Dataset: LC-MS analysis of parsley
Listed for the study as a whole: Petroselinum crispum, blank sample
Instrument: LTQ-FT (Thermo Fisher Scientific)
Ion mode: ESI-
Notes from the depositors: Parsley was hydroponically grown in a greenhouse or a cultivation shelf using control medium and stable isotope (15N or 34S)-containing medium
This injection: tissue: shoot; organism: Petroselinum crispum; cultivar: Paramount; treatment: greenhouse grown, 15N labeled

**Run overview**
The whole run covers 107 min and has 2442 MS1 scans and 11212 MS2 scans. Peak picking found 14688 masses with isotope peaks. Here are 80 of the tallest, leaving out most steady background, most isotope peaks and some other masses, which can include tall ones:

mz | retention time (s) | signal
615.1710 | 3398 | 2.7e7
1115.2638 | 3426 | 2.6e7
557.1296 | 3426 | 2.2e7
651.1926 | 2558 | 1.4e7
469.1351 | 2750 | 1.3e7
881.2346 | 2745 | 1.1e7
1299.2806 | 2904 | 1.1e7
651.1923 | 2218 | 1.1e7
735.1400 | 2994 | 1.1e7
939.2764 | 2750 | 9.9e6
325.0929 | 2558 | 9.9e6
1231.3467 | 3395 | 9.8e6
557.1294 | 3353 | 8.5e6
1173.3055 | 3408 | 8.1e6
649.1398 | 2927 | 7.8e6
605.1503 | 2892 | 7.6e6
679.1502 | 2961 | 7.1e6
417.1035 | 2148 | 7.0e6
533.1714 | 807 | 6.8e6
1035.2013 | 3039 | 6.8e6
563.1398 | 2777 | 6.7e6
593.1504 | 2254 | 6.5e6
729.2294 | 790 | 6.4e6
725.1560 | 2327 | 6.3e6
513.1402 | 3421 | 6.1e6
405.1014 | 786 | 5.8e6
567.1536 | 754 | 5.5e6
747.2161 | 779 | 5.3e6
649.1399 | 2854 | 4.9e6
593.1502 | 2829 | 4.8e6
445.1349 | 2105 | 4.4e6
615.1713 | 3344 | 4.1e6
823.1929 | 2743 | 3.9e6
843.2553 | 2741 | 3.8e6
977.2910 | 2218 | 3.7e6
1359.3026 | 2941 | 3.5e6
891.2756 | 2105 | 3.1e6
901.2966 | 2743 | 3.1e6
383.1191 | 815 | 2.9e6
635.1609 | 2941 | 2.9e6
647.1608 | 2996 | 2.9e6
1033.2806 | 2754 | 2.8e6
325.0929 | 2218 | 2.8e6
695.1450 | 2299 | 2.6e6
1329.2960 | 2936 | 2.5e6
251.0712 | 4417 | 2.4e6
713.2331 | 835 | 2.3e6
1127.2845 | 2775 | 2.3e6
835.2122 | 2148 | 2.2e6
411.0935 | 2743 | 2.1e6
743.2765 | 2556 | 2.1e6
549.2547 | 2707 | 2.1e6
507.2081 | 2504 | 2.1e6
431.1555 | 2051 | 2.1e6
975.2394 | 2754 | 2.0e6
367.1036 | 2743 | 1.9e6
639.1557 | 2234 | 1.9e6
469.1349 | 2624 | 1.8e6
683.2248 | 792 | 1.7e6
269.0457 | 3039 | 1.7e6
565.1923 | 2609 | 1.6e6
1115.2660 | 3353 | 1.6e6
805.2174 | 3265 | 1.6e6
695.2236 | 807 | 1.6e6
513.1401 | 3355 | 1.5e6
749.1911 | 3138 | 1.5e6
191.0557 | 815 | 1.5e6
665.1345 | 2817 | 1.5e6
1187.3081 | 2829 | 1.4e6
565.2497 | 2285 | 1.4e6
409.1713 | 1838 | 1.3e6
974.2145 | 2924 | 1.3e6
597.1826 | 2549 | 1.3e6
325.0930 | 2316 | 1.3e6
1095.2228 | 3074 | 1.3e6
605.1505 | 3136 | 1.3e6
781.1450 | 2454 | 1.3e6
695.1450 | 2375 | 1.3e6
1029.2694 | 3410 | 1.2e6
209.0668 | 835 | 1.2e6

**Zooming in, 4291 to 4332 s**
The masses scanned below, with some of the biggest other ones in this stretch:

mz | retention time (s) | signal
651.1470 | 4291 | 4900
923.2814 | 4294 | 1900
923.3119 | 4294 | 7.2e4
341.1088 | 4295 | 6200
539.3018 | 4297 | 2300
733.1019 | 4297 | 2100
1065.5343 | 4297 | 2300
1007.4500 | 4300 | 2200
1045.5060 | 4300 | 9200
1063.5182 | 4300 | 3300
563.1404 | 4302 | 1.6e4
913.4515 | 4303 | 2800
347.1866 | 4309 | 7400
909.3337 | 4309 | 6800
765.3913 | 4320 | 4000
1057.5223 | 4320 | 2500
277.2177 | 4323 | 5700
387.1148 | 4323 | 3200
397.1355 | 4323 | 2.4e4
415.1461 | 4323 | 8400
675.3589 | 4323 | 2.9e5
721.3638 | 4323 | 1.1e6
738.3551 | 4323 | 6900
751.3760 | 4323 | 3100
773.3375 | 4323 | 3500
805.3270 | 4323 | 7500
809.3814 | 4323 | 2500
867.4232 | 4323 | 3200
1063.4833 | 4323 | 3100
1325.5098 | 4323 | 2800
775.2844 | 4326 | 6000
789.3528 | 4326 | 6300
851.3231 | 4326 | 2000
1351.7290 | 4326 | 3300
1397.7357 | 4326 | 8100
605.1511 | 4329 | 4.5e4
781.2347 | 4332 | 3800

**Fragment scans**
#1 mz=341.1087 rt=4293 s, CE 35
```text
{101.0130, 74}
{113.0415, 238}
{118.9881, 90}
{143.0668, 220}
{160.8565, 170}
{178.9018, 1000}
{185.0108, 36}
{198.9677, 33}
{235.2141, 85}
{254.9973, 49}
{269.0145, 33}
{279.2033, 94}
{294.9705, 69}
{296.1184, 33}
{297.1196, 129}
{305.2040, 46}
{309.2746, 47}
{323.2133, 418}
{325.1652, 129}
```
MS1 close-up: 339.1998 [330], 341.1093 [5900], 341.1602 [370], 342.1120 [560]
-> Tentative composition C12H21O11-. Some main peaks are unassigned, so the spectrum may be mixed.

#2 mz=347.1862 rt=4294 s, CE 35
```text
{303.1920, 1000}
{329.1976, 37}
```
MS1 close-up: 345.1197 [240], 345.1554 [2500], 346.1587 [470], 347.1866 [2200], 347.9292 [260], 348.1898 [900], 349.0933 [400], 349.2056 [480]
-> Likely formula C20H28O5 ([M-H]-, ion C20H27O5-).

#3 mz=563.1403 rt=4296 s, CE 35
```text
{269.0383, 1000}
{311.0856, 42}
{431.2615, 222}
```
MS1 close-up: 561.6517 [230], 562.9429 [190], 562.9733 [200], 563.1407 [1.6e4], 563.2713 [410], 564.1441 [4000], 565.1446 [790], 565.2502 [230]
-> Composition C26H27O14-; not identified further. This scan alone may not settle the call.

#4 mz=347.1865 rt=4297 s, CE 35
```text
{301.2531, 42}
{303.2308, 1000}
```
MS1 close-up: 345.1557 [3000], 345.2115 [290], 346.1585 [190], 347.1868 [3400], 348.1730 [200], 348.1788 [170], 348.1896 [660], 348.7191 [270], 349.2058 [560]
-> Tentative composition C20H27O5-. This scan alone may not settle the call. Some main peaks are unassigned, so the spectrum may be mixed.

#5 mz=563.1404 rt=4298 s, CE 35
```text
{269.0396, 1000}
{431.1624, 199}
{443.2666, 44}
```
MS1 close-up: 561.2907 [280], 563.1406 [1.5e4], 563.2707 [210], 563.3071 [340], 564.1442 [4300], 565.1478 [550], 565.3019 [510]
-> Likely formula C26H28O14 ([M-H]-, ion C26H27O14-).
Possible structures for C26H28O14 [M-H]- (probability):
0.29 Apiin, O=c1cc(-c2ccc(O)cc2)oc2cc(OC3OC(CO)C(O)C(O)C3OC3OCC(O)(CO)C3O)cc(O)c12
0.07 O=c1cc(-c2ccc(O)cc2)oc2cc(OC3OC(CO)C(OC4OCC(O)(CO)C4O)C(O)C3O)cc(O)c12
0.05 O=c1cc(-c2ccc(OC3OC(CO)C(OC4OC(CO)C(O)C4O)C(O)C3O)cc2)oc2cc(O)cc(O)c12
0.04 lucidin 3-O-beta-primveroside, O=C1c2ccccc2C(=O)c2c1cc(OC1OC(COC3OCC(O)C(O)C3O)C(O)C(O)C1O)c(CO)c2O
0.04 O=c1cc(-c2ccc(O)cc2)oc2cc(OC3OC(CO)C(O)C(O)C3OC3OCC(O)C(O)C3O)cc(O)c12
0.51 none of these

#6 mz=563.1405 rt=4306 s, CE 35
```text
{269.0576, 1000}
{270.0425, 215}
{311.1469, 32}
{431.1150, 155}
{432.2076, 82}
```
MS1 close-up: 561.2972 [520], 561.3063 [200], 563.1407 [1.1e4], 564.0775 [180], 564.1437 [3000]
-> Composition C26H27O14-; not identified further. This scan alone may not settle the call. Some main peaks are unassigned, so the spectrum may be mixed.

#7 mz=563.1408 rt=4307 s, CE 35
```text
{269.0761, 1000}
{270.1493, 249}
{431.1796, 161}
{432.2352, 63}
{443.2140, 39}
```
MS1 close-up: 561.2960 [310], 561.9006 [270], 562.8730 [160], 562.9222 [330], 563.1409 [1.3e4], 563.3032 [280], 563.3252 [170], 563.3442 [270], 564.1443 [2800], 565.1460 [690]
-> Composition C26H27O14-; not identified further. This scan alone may not settle the call. Some main peaks are unassigned, so the spectrum may be mixed.

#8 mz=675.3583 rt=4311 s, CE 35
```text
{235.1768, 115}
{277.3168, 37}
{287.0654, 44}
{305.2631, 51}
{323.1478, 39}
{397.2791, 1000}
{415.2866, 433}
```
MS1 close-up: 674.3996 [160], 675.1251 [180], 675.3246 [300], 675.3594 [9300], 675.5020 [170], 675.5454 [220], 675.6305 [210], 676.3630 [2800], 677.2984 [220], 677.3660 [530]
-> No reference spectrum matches. Ranked ion formulas (unconfirmed): C41H50F3N2OS- 0.17.

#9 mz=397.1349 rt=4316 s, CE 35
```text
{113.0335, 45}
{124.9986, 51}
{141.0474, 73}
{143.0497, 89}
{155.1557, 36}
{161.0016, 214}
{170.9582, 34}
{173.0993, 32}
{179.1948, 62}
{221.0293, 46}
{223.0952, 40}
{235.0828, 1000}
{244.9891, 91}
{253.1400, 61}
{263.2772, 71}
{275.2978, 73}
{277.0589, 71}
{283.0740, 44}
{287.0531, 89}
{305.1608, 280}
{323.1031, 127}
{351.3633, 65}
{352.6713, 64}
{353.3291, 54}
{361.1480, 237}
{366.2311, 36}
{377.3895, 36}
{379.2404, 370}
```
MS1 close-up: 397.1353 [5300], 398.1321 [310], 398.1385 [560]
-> Tentative composition C15H25O12-.
Peak assignments:
143.0497: C10H7O-
235.0828: C9H15O7-

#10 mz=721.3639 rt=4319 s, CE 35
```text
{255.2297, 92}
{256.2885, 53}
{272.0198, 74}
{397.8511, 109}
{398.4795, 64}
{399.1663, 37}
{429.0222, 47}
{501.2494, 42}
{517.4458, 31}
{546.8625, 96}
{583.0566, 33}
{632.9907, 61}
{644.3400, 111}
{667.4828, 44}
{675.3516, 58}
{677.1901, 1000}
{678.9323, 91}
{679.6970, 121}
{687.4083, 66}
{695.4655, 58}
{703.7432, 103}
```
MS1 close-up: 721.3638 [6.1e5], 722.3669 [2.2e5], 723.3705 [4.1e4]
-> Tentative composition C34H57O16-. Some main peaks are unassigned, so the spectrum may be mixed.

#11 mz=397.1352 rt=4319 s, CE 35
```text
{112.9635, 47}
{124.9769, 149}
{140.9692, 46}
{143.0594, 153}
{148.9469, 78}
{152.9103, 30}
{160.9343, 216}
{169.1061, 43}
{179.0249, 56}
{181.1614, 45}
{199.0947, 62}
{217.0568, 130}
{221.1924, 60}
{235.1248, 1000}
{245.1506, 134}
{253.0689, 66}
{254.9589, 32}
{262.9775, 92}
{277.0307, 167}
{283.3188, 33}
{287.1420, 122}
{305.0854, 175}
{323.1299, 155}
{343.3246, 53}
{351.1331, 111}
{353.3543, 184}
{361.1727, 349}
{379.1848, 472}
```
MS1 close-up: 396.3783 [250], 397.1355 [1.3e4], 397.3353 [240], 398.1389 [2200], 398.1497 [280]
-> Tentative composition C15H25O12-. This scan alone may not settle the call. Some main peaks are unassigned, so the spectrum may be mixed.

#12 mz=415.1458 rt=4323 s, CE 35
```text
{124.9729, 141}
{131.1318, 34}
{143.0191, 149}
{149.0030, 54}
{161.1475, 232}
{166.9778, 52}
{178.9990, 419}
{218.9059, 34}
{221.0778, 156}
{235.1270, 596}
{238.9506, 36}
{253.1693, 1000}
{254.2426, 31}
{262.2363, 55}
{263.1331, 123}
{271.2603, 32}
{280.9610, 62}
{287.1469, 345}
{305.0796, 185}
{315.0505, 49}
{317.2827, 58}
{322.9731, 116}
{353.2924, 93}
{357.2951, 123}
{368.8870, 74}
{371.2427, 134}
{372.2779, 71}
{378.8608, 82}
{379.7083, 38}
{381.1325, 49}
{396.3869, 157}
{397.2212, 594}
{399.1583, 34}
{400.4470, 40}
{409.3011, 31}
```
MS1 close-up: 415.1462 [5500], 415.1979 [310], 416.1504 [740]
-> Tentative composition C15H27O13-. This ion alone may not settle the call. Some main peaks are unassigned, so the spectrum may be mixed.

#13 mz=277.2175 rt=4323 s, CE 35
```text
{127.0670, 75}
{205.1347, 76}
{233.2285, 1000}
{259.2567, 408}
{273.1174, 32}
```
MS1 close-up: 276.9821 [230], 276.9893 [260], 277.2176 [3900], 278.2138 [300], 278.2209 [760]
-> Tentative composition C18H29O2-.
Peak assignments:
233.2285: C17H29- (CO2 lost)

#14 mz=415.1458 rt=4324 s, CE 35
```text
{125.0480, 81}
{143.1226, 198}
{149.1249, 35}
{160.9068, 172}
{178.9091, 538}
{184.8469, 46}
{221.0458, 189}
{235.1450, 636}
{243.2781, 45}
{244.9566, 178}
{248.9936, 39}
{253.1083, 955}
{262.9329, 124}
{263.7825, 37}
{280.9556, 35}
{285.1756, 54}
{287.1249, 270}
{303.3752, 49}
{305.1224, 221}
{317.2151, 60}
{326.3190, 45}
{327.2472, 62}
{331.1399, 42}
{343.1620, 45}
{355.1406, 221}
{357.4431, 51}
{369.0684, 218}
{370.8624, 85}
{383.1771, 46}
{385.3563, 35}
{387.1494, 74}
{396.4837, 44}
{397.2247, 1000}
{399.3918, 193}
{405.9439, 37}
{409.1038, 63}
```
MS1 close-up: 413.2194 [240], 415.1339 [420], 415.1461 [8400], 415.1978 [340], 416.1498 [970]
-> Tentative composition C15H27O13-. This ion alone may not settle the call. Some main peaks are unassigned, so the spectrum may be mixed.

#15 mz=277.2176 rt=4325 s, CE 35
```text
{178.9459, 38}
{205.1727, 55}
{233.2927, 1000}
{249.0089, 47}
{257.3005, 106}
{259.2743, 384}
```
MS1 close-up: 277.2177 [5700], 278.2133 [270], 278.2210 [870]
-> Tentative composition C18H29O2-. This scan alone may not settle the call. Some main peaks are unassigned, so the spectrum may be mixed.

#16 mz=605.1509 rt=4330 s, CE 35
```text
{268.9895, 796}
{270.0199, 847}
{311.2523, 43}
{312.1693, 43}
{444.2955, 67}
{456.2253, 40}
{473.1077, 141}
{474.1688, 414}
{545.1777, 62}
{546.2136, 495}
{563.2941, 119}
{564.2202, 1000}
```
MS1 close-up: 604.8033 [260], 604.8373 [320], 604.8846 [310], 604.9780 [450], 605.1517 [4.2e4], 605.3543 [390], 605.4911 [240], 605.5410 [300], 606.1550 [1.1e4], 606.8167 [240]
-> Tentative composition C28H29O15-. This scan alone may not settle the call. Some main peaks are unassigned, so the spectrum may be mixed.

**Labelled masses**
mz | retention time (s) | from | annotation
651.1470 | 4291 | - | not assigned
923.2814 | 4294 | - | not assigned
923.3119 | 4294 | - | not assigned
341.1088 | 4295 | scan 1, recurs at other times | tentatively C12H21O11- (the spectrum may be mixed) (perhaps background, or a peak's tail)
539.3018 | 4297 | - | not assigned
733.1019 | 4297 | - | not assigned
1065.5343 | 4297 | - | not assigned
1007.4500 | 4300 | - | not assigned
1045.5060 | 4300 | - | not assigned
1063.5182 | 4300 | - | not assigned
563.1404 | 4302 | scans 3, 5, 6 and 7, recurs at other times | probably C26H28O14 [M-H]- (perhaps background, or a peak's tail)
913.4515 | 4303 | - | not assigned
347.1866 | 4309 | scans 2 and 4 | probably C20H28O5 [M-H]-
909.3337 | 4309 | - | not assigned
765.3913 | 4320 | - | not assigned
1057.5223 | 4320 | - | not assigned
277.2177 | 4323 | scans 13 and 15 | tentatively C18H29O2-
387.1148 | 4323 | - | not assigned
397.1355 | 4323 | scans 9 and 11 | tentatively C15H25O12-
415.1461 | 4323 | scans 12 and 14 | tentatively C15H27O13- (the spectrum may be mixed)
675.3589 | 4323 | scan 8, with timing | probably [M-H]- of the molecule that gives 721.3638 (tentatively C33H56O14)
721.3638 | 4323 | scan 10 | tentatively C34H57O16- (the spectrum may be mixed), which with 675.3589, 738.3551, 789.3528 and 1351.7290 fits [M+HCOO]- of C33H56O14
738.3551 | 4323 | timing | probably [M+NO3]- of the molecule that gives 721.3638 (tentatively C33H56O14)
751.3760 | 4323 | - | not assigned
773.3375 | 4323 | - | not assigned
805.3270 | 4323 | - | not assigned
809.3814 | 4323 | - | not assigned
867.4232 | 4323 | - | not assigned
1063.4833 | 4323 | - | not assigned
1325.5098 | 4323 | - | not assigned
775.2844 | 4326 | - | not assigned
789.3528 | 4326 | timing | probably [M+HCOO+HCOONa]- of the molecule that gives 721.3638 (tentatively C33H56O14)
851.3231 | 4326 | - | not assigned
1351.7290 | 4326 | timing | probably [2M-H]- of the molecule that gives 721.3638 (tentatively C33H56O14)
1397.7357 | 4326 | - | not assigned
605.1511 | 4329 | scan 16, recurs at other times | tentatively C28H29O15- (the spectrum may be mixed) (perhaps background, or a peak's tail)
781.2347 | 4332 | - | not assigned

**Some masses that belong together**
- At 4323 s, 5 masses probably come from one molecule, C33H56O14: 721.3638 [M+HCOO]-, 675.3589 [M-H]-, 738.3551 [M+NO3]-, 789.3528 [M+HCOO+HCOONa]- and 1351.7290 [2M-H]-.